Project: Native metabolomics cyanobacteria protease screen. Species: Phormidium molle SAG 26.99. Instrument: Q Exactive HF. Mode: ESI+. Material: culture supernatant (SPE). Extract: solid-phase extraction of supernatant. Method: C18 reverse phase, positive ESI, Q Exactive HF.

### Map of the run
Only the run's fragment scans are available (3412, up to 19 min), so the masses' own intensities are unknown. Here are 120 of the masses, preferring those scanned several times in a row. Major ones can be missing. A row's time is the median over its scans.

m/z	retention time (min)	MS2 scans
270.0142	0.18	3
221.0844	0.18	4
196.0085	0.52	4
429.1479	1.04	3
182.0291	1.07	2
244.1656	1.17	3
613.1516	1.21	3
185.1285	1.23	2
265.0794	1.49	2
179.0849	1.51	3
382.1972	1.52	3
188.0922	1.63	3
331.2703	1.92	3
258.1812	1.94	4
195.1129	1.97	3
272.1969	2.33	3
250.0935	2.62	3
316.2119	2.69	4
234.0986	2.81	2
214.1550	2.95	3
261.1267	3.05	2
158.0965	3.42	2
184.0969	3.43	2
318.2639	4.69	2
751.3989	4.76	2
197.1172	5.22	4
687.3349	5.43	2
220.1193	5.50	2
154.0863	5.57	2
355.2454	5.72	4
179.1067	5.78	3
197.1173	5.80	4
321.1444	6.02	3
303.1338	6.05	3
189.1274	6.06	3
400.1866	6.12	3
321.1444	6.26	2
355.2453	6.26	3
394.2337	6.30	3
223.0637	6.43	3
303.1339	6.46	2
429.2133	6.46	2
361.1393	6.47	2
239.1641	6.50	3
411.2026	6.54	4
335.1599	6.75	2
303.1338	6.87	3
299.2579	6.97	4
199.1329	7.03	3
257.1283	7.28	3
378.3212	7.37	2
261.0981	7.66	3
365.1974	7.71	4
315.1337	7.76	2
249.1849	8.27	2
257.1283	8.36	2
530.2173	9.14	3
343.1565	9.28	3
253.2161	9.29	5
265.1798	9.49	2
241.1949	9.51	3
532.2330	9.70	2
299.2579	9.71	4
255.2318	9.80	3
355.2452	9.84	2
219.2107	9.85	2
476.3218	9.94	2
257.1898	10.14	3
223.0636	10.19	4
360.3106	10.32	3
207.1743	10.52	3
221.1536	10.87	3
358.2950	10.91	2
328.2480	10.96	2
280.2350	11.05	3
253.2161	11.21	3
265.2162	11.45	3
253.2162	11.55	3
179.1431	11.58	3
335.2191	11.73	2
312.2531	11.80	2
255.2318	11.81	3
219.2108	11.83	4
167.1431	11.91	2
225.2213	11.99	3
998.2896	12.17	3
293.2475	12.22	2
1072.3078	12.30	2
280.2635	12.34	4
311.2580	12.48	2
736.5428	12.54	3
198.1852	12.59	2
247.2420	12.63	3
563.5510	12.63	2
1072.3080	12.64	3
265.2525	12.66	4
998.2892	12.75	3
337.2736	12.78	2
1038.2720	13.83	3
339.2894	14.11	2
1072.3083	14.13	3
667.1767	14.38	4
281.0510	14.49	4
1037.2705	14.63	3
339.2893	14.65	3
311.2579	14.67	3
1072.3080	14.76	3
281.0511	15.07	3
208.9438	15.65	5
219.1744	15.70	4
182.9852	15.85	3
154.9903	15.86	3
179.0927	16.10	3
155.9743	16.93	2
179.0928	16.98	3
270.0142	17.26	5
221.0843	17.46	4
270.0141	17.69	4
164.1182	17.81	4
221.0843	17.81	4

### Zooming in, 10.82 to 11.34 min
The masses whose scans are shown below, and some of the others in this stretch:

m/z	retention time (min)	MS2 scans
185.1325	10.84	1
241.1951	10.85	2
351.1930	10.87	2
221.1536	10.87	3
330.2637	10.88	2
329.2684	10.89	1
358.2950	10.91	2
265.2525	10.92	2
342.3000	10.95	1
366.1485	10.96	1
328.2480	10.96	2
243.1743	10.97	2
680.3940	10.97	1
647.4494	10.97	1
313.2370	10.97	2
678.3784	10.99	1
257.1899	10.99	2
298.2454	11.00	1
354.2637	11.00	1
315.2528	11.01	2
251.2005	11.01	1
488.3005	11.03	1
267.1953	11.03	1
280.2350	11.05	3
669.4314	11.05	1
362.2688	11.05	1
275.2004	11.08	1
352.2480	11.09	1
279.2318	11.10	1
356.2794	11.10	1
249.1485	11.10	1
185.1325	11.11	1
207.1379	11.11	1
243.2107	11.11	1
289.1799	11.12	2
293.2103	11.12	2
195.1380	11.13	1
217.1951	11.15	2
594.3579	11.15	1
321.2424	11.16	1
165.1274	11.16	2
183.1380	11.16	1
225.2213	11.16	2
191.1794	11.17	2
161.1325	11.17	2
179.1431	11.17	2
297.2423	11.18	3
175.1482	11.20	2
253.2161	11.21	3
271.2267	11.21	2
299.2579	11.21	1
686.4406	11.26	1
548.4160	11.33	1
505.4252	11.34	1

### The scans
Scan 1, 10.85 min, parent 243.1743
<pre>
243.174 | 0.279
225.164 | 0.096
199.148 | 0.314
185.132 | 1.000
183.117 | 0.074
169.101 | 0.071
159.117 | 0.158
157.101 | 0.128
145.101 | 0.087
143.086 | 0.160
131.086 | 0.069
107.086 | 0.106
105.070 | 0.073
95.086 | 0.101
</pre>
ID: Ion formula C17H23O+; adduct and structure open. May be an in-source fragment.
Peak assignments:
- 243.174 C17H23O+ precursor
- 225.164 C17H21+
- 199.148 C15H19+
- 185.132 C14H17+
- 183.117 C14H15+
- 169.101 C13H13+
- 159.117 C12H15+
- 157.101 C12H13+
- 145.101 C11H13+
- 143.086 C11H11+
- 131.086 C10H11+
- 107.086 C8H11+
- 105.070 C8H9+
- 95.086 C7H11+

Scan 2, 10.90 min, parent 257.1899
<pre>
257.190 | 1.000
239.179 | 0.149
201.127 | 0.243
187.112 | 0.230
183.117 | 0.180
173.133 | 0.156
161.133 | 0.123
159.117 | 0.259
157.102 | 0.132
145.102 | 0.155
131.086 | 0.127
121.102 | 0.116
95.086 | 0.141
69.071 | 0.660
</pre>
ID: Ion formula C18H25O+; adduct and structure open.
Peak assignments:
- 257.190 C18H25O+ precursor
- 201.127 C14H17O+
- 187.112 C13H15O+
- 183.117 C14H15+
- 173.133 C13H17+
- 161.133 C12H17+
- 159.117 C12H15+
- 157.102 C12H13+
- 145.102 C11H13+
- 131.086 C10H11+
- 121.102 C9H13+
- 95.086 C7H11+
- 69.071 C5H9+

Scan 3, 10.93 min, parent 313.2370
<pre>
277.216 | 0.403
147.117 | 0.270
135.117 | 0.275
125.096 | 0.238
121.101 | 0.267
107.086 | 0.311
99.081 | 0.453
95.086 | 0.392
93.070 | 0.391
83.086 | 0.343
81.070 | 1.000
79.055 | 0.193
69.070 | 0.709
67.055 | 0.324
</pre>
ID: Ion formula C18H33O4+; adduct and structure open.
Peak assignments:
- 277.216 C18H29O2+
- 147.117 C11H15+
- 135.117 C10H15+
- 125.096 C8H13O+
- 121.101 C9H13+
- 107.086 C8H11+
- 99.081 C6H11O+
- 95.086 C7H11+
- 93.070 C7H9+
- 83.086 C6H11+
- 81.070 C6H9+
- 79.055 C6H7+
- 69.070 C5H9+
- 67.055 C5H7+

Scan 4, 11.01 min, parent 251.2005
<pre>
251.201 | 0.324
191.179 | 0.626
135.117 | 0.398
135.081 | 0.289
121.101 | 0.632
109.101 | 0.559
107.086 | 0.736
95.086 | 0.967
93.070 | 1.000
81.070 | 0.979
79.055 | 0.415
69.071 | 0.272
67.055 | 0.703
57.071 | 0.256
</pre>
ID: Likely formula C16H26O2 ([M+H]+, ion C16H27O2+).
Peak assignments:
- 251.201 C16H27O2+ precursor
- 191.179 C14H23+
- 135.117 C10H15+
- 135.081 C9H11O+
- 121.101 C9H13+
- 109.101 C8H13+
- 107.086 C8H11+
- 95.086 C7H11+
- 93.070 C7H9+
- 81.070 C6H9+
- 79.055 C6H7+
- 69.071 C5H9+
- 67.055 C5H7+
- 57.071 C4H9+

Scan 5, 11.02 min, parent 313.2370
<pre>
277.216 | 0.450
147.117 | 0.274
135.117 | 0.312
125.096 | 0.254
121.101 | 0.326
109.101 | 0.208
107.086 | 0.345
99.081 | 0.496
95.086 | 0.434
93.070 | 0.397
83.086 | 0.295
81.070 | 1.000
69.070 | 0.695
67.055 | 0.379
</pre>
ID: Likely formula C18H32O4 ([M+H]+, ion C18H33O4+).
Peak assignments:
- 147.117 C11H15+
- 135.117 C10H15+
- 125.096 C8H13O+
- 121.101 C9H13+
- 109.101 C8H13+
- 107.086 C8H11+
- 99.081 C6H11O+
- 95.086 C7H11+
- 93.070 C7H9+
- 83.086 C6H11+
- 81.070 C6H9+
- 69.070 C5H9+
- 67.055 C5H7+

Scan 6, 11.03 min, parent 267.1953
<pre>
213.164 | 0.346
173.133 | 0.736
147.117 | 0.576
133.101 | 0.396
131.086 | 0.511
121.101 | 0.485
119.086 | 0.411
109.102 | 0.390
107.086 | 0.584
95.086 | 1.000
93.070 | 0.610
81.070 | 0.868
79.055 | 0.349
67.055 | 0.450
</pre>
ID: Ion formula C16H27O3+; adduct and structure open.
Peak assignments:
- 213.164 C16H21+
- 173.133 C13H17+
- 147.117 C11H15+
- 133.101 C10H13+
- 131.086 C10H11+
- 121.101 C9H13+
- 119.086 C9H11+
- 109.102 C8H13+
- 107.086 C8H11+
- 95.086 C7H11+
- 93.070 C7H9+
- 81.070 C6H9+
- 79.055 C6H7+
- 67.055 C5H7+

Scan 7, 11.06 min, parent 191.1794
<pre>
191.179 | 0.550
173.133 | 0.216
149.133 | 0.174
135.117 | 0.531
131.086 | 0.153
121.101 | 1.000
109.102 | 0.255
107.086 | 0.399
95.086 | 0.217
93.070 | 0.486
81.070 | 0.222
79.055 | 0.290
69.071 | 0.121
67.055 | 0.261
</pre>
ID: Ion formula C14H23+; adduct and structure open.
Peak assignments:
- 191.179 C14H23+ precursor
- 149.133 C11H17+
- 135.117 C10H15+
- 121.101 C9H13+
- 109.102 C8H13+
- 107.086 C8H11+
- 95.086 C7H11+
- 93.070 C7H9+
- 81.070 C6H9+
- 79.055 C6H7+
- 69.071 C5H9+
- 67.055 C5H7+

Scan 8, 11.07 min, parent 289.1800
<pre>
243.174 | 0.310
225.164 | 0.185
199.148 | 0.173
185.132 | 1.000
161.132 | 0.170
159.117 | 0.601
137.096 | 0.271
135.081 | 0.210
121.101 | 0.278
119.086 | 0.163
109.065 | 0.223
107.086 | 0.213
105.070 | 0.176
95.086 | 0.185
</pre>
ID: Ion formula C18H25O3+; adduct and structure open.
Peak assignments:
- 243.174 C17H23O+
- 225.164 C17H21+
- 199.148 C15H19+
- 185.132 C14H17+
- 161.132 C12H17+
- 159.117 C12H15+
- 137.096 C9H13O+
- 135.081 C9H11O+
- 121.101 C9H13+
- 119.086 C9H11+
- 109.065 C7H9O+
- 107.086 C8H11+
- 105.070 C8H9+
- 95.086 C7H11+

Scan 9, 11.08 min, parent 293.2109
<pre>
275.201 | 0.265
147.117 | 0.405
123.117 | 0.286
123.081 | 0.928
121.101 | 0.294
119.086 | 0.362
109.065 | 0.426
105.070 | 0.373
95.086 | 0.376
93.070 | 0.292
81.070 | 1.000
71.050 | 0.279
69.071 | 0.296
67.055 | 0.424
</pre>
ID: Ion formula C18H29O3+; adduct and structure open.
Peak assignments:
- 275.201 C18H27O2+
- 147.117 C11H15+
- 123.117 C9H15+
- 123.081 C8H11O+
- 121.101 C9H13+
- 119.086 C9H11+
- 109.065 C7H9O+
- 105.070 C8H9+
- 95.086 C7H11+
- 93.070 C7H9+
- 81.070 C6H9+
- 71.050 C4H7O+
- 69.071 C5H9+
- 67.055 C5H7+

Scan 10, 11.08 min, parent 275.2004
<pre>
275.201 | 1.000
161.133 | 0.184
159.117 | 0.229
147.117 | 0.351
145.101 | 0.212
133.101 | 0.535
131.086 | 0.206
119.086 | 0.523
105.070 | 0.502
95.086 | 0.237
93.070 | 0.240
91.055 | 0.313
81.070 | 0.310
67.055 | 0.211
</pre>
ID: Ion formula C18H27O2+; adduct and structure open. Class: Fatty Acyls.
Peak assignments:
- 275.201 C18H27O2+ precursor
- 161.133 C12H17+
- 159.117 C12H15+
- 147.117 C11H15+
- 145.101 C11H13+
- 133.101 C10H13+
- 131.086 C10H11+
- 119.086 C9H11+
- 105.070 C8H9+
- 95.086 C7H11+
- 93.070 C7H9+
- 91.055 C7H7+
- 81.070 C6H9+
- 67.055 C5H7+

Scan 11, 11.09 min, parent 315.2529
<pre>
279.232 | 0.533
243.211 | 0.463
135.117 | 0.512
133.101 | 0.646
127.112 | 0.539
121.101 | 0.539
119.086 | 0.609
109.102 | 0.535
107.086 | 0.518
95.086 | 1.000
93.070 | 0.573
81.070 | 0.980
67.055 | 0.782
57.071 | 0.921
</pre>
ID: A weak lead: FA 18:1;O2, C18H34O4, [M+H]+.
Peak assignments:
- 279.232 C18H31O2+
- 243.211 C18H27+
- 135.117 C10H15+
- 133.101 C10H13+
- 127.112 C8H15O+
- 121.101 C9H13+
- 119.086 C9H11+
- 109.102 C8H13+
- 107.086 C8H11+
- 95.086 C7H11+
- 93.070 C7H9+
- 81.070 C6H9+
- 67.055 C5H7+
- 57.071 C4H9+

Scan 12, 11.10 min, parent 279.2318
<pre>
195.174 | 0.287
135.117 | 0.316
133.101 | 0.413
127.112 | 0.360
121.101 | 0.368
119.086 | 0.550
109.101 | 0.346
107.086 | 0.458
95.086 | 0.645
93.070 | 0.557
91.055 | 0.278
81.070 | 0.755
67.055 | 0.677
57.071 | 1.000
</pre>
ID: Ion formula C18H31O2+; adduct and structure open.
Peak assignments:
- 195.174 C13H23O+
- 135.117 C10H15+
- 133.101 C10H13+
- 127.112 C8H15O+
- 121.101 C9H13+
- 119.086 C9H11+
- 109.101 C8H13+
- 107.086 C8H11+
- 95.086 C7H11+
- 93.070 C7H9+
- 91.055 C7H7+
- 81.070 C6H9+
- 67.055 C5H7+
- 57.071 C4H9+

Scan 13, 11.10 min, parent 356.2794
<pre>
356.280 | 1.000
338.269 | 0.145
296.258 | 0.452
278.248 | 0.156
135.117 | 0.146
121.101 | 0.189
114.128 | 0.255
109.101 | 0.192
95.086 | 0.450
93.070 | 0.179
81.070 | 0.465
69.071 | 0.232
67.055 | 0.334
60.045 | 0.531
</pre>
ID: Likely formula C20H37NO4 ([M+H]+, ion C20H38NO4+).
Peak assignments:
- 356.280 C20H38NO4+ precursor
- 296.258 C18H34NO2+
- 278.248 C18H32NO+
- 135.117 C10H15+
- 121.101 C9H13+
- 114.128 C7H16N+
- 109.101 C8H13+
- 95.086 C7H11+
- 93.070 C7H9+
- 81.070 C6H9+
- 69.071 C5H9+
- 67.055 C5H7+
- 60.045 C2H6NO+

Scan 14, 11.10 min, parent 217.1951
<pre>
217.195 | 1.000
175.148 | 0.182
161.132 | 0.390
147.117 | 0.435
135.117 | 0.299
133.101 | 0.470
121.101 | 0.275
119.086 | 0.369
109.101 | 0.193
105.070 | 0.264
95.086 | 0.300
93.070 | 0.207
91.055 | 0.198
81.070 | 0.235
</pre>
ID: Ion formula C16H25+; adduct and structure open.
Peak assignments:
- 217.195 C16H25+ precursor
- 175.148 C13H19+
- 161.132 C12H17+
- 147.117 C11H15+
- 135.117 C10H15+
- 133.101 C10H13+
- 121.101 C9H13+
- 119.086 C9H11+
- 109.101 C8H13+
- 105.070 C8H9+
- 95.086 C7H11+
- 93.070 C7H9+
- 91.055 C7H7+
- 81.070 C6H9+

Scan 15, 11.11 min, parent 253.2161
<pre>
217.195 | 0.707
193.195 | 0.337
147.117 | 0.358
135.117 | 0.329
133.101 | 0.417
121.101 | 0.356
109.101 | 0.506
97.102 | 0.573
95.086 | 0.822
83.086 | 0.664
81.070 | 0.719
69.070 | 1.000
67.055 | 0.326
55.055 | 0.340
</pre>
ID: Ion formula C16H29O2+; adduct and structure open. Class: Fatty Acyls.
Peak assignments:
- 217.195 C16H25+
- 193.195 C14H25+
- 135.117 C10H15+
- 133.101 C10H13+
- 121.101 C9H13+
- 109.101 C8H13+
- 97.102 C7H13+
- 95.086 C7H11+
- 83.086 C6H11+
- 81.070 C6H9+
- 69.070 C5H9+
- 67.055 C5H7+
- 55.055 C4H7+

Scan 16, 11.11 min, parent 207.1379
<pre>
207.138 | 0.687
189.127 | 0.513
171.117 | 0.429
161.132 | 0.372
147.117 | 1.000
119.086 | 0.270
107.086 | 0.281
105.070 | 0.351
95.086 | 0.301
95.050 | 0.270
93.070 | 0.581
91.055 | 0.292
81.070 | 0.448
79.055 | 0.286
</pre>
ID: Ion formula C13H19O2+; adduct and structure open.
Peak assignments:
- 207.138 C13H19O2+ precursor
- 189.127 C13H17O+
- 171.117 C13H15+
- 161.132 C12H17+
- 147.117 C11H15+
- 119.086 C9H11+
- 107.086 C8H11+
- 105.070 C8H9+
- 95.086 C7H11+
- 95.050 C6H7O+
- 93.070 C7H9+
- 91.055 C7H7+
- 81.070 C6H9+
- 79.055 C6H7+

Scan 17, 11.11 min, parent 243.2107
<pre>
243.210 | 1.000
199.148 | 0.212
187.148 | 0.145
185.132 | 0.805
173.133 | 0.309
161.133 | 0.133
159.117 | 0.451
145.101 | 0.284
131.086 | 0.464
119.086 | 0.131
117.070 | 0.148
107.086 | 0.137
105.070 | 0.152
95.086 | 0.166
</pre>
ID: Ion formula C18H27+; adduct and structure open.
Peak assignments:
- 243.210 C18H27+ precursor
- 199.148 C15H19+
- 187.148 C14H19+
- 185.132 C14H17+
- 173.133 C13H17+
- 161.133 C12H17+
- 159.117 C12H15+
- 145.101 C11H13+
- 131.086 C10H11+
- 119.086 C9H11+
- 117.070 C9H9+
- 107.086 C8H11+
- 105.070 C8H9+
- 95.086 C7H11+

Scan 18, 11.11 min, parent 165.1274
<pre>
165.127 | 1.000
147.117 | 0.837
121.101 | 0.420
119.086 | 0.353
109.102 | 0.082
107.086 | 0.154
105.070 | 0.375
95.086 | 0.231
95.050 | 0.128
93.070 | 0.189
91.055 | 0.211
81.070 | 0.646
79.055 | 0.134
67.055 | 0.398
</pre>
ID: Ion formula C11H17O+; adduct and structure open. Class: Organooxygen compounds.
Peak assignments:
- 165.127 C11H17O+ precursor
- 147.117 C11H15+
- 121.101 C9H13+
- 119.086 C9H11+
- 109.102 C8H13+
- 107.086 C8H11+
- 105.070 C8H9+
- 95.086 C7H11+
- 95.050 C6H7O+
- 93.070 C7H9+
- 91.055 C7H7+
- 81.070 C6H9+
- 79.055 C6H7+
- 67.055 C5H7+

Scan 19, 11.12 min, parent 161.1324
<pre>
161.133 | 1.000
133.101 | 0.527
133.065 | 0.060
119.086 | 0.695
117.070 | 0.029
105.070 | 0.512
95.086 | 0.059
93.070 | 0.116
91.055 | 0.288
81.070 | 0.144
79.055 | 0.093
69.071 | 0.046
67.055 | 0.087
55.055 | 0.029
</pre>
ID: Ion formula C12H17+; adduct and structure open.
Peak assignments:
- 161.133 C12H17+ precursor
- 133.101 C10H13+
- 119.086 C9H11+
- 117.070 C9H9+
- 105.070 C8H9+
- 95.086 C7H11+
- 93.070 C7H9+
- 91.055 C7H7+
- 81.070 C6H9+
- 79.055 C6H7+
- 69.071 C5H9+
- 67.055 C5H7+
- 55.055 C4H7+

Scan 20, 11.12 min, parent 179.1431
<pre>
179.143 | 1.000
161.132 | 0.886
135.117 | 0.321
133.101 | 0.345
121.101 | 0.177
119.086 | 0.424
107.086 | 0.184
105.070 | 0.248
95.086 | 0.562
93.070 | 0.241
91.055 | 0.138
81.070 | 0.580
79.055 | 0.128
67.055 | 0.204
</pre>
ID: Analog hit: 12-Hydroxy lauric acid | O=C(O)CCCCCCCCCCCO | [M+H-2H2O]+ | delta -2.0157 | -H2. 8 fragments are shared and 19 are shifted. Ion formula C12H19O+. The link is tentative.
Peak assignments:
- 179.143 C12H19O+ precursor
- 161.132 C12H17+
- 135.117 C10H15+
- 133.101 C10H13+
- 121.101 C9H13+
- 119.086 C9H11+
- 107.086 C8H11+
- 105.070 C8H9+
- 95.086 C7H11+
- 93.070 C7H9+
- 91.055 C7H7+
- 81.070 C6H9+
- 79.055 C6H7+
- 67.055 C5H7+

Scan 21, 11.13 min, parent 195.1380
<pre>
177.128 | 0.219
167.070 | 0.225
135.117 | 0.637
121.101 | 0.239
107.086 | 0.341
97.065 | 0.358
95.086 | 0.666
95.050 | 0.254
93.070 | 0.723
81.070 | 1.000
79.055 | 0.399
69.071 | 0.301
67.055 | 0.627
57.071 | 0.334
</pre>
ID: Ion formula C12H19O2+; adduct and structure open.
Peak assignments:
- 177.128 C12H17O+
- 135.117 C10H15+
- 121.101 C9H13+
- 107.086 C8H11+
- 97.065 C6H9O+
- 95.086 C7H11+
- 95.050 C6H7O+
- 93.070 C7H9+
- 81.070 C6H9+
- 79.055 C6H7+
- 69.071 C5H9+
- 67.055 C5H7+
- 57.071 C4H9+

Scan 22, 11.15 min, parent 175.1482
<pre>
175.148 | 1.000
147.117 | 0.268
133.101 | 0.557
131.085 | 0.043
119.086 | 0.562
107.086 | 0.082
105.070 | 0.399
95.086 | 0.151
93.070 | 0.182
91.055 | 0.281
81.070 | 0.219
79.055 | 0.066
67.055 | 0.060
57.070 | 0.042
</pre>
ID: Ion formula C13H19+; adduct and structure open.
Peak assignments:
- 175.148 C13H19+ precursor
- 147.117 C11H15+
- 133.101 C10H13+
- 131.085 C10H11+
- 119.086 C9H11+
- 107.086 C8H11+
- 105.070 C8H9+
- 95.086 C7H11+
- 93.070 C7H9+
- 91.055 C7H7+
- 81.070 C6H9+
- 79.055 C6H7+
- 67.055 C5H7+
- 57.070 C4H9+

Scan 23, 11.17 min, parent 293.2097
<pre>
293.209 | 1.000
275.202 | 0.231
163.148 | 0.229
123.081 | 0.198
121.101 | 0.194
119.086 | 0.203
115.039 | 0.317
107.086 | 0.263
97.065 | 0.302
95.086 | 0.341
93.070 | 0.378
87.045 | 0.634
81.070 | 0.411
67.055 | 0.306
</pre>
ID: Fragments with one fitting formula: 163.148 C12H19+, 123.081 C8H11O+, 121.101 C9H13+, 119.086 C9H11+, 115.039 C5H7O3+, 107.086 C8H11+, 97.065 C6H9O+, 95.086 C7H11+, 93.070 C7H9+, 87.045 C4H7O2+, 81.070 C6H9+. No confident formula. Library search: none.

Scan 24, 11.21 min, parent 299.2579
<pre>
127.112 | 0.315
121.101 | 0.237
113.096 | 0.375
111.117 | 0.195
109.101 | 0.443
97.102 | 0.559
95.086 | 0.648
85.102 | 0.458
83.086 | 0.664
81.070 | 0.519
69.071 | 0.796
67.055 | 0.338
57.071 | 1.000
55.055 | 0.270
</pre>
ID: Likely formula C18H34O3 ([M+H]+, ion C18H35O3+). Class: Fatty Acyls.
Peak assignments:
- 127.112 C8H15O+
- 121.101 C9H13+
- 113.096 C7H13O+
- 111.117 C8H15+
- 109.101 C8H13+
- 97.102 C7H13+
- 95.086 C7H11+
- 85.102 C6H13+
- 83.086 C6H11+
- 81.070 C6H9+
- 69.071 C5H9+
- 67.055 C5H7+
- 57.071 C4H9+
- 55.055 C4H7+

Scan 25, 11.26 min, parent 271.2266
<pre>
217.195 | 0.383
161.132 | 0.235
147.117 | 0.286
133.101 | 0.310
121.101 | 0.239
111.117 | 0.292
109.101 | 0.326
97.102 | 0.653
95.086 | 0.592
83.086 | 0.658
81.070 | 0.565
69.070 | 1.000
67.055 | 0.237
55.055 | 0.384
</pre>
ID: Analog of FA 16:1; mass difference +15.9949, +O. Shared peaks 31, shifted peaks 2. So [M+H]+ of C16H30O3. Most simply an extra oxygen (hydroxylated or oxidized form), position undetermined. The link is tentative.
Peak assignments:
- 121.101 C9H13+
- 111.117 C8H15+
- 109.101 C8H13+
- 97.102 C7H13+
- 95.086 C7H11+
- 83.086 C6H11+
- 81.070 C6H9+
- 69.070 C5H9+
- 67.055 C5H7+
- 55.055 C4H7+

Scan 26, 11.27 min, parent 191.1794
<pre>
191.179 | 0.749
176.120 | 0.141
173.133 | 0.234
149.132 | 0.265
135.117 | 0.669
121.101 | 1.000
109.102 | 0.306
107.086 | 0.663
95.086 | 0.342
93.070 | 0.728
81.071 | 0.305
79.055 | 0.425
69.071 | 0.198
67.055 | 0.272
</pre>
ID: Ion formula C14H23+; adduct and structure open.
Peak assignments:
- 191.179 C14H23+ precursor
- 149.132 C11H17+
- 135.117 C10H15+
- 121.101 C9H13+
- 109.102 C8H13+
- 107.086 C8H11+
- 95.086 C7H11+
- 93.070 C7H9+
- 81.071 C6H9+
- 79.055 C6H7+
- 69.071 C5H9+
- 67.055 C5H7+

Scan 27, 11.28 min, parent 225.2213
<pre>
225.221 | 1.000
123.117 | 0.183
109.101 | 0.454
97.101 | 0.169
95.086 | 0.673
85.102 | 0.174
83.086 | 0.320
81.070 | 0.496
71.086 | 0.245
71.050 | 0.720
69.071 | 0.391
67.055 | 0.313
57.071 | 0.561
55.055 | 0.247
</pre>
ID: Ion formula C15H29O+; adduct and structure open.
Chance of each structure:
- pentadec-2-en-4-one, CC=CC(=O)CCCCCCCCCCC as [M+H]+ 0.08
- 2-hydroxypentadecan-4-one, CCCCCCCCCCCC(=O)CC(C)O as [M+H-H2O]+ 0.04
- 1-hydroxypentadecan-4-one, CCCCCCCCCCCC(=O)CCCO as [M+H-H2O]+ 0.03
- pentadec-3-en-2-one, CCCCCCCCCCCC=CC(C)=O as [M+H]+ 0.03
- none of these 0.82
Peak assignments:
- 225.221 C15H29O+ precursor
- 123.117 C9H15+
- 109.101 C8H13+
- 97.101 C7H13+
- 95.086 C7H11+
- 85.102 C6H13+
- 83.086 C6H11+
- 81.070 C6H9+
- 71.086 C5H11+
- 71.050 C4H7O+
- 69.071 C5H9+
- 67.055 C5H7+
- 57.071 C4H9+
- 55.055 C4H7+

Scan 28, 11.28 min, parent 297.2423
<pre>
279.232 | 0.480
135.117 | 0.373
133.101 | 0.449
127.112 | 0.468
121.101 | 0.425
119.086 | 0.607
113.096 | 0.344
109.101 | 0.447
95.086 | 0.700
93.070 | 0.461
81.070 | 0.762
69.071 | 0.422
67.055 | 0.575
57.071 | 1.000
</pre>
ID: Ion formula C18H33O3+; adduct and structure open.
Peak assignments:
- 279.232 C18H31O2+
- 135.117 C10H15+
- 133.101 C10H13+
- 127.112 C8H15O+
- 121.101 C9H13+
- 119.086 C9H11+
- 113.096 C7H13O+
- 109.101 C8H13+
- 95.086 C7H11+
- 93.070 C7H9+
- 81.070 C6H9+
- 69.071 C5H9+
- 67.055 C5H7+
- 57.071 C4H9+

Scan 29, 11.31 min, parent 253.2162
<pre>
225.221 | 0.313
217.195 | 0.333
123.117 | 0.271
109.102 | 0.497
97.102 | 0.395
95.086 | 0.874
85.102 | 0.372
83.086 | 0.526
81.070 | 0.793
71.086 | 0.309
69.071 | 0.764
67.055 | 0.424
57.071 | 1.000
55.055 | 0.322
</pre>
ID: Elutes with scan 25, and together they fit one molecule, C16H30O3, as [M+H]+ there and [M+H-H2O]+ here. The ion is then C16H29O2+.
Peak assignments:
- 225.221 C15H29O+
- 217.195 C16H25+
- 123.117 C9H15+
- 109.102 C8H13+
- 97.102 C7H13+
- 95.086 C7H11+
- 85.102 C6H13+
- 83.086 C6H11+
- 81.070 C6H9+
- 71.086 C5H11+
- 69.071 C5H9+
- 67.055 C5H7+
- 57.071 C4H9+
- 55.055 C4H7+

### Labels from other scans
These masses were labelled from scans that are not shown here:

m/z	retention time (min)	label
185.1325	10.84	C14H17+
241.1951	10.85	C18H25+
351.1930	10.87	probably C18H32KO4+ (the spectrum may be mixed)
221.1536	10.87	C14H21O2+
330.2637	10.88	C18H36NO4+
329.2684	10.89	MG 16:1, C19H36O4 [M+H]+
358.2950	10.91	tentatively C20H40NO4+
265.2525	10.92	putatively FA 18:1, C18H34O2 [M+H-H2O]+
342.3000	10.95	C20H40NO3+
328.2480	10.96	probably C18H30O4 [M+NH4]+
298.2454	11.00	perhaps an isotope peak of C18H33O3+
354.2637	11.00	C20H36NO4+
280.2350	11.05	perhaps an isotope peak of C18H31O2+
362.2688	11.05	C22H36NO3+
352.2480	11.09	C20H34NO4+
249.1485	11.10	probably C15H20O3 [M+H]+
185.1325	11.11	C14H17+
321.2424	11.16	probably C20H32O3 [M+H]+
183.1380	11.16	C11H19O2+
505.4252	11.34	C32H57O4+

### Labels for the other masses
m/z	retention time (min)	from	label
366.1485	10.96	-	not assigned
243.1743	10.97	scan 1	C17H23O+
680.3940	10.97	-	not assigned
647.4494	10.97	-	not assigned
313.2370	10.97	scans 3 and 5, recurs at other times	probably C18H32O4 [M+H]+ (perhaps background, or a peak's tail)
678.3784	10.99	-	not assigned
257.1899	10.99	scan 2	C18H25O+
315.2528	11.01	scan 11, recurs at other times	tentatively FA 18:1;O2, C18H34O4 [M+H]+ (perhaps background, or a peak's tail)
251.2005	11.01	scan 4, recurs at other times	probably C16H26O2 [M+H]+ (perhaps background, or a peak's tail)
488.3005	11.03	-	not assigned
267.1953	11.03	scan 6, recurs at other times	C16H27O3+ (perhaps background, or a peak's tail)
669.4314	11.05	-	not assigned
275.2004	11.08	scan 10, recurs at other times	C18H27O2+ (perhaps background, or a peak's tail)
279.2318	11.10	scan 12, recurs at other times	C18H31O2+ (perhaps background, or a peak's tail)
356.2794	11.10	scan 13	probably C20H37NO4 [M+H]+
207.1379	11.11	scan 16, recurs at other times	C13H19O2+ (perhaps background, or a peak's tail)
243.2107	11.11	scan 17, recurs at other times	C18H27+ (perhaps background, or a peak's tail)
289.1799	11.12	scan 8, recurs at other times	C18H25O3+ (perhaps background, or a peak's tail)
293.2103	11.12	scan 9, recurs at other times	C18H29O3+ (perhaps background, or a peak's tail)
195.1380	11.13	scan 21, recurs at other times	C12H19O2+ (perhaps background, or a peak's tail)
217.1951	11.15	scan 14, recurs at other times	C16H25+ (perhaps background, or a peak's tail)
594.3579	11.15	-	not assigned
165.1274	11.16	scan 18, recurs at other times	C11H17O+ (perhaps background, or a peak's tail)
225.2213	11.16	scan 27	C15H29O+
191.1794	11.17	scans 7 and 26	C14H23+
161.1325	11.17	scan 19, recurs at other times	C12H17+ (perhaps background, or a peak's tail)
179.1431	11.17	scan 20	C12H19O+
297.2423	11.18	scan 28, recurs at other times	C18H33O3+ (perhaps background, or a peak's tail)
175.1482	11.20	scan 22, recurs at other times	C13H19+ (perhaps background, or a peak's tail)
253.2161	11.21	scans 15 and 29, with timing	probably [M+H-H2O]+ of the molecule that gives 271.2267 (C16H30O3)
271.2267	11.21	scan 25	probably C16H30O3 [M+H]+
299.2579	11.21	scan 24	probably C18H34O3 [M+H]+
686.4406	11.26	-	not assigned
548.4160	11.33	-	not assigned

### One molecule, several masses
- At 11.21 min, 2 masses probably come from one molecule, C16H30O3: 271.2267 [M+H]+ and 253.2161 [M+H-H2O]+.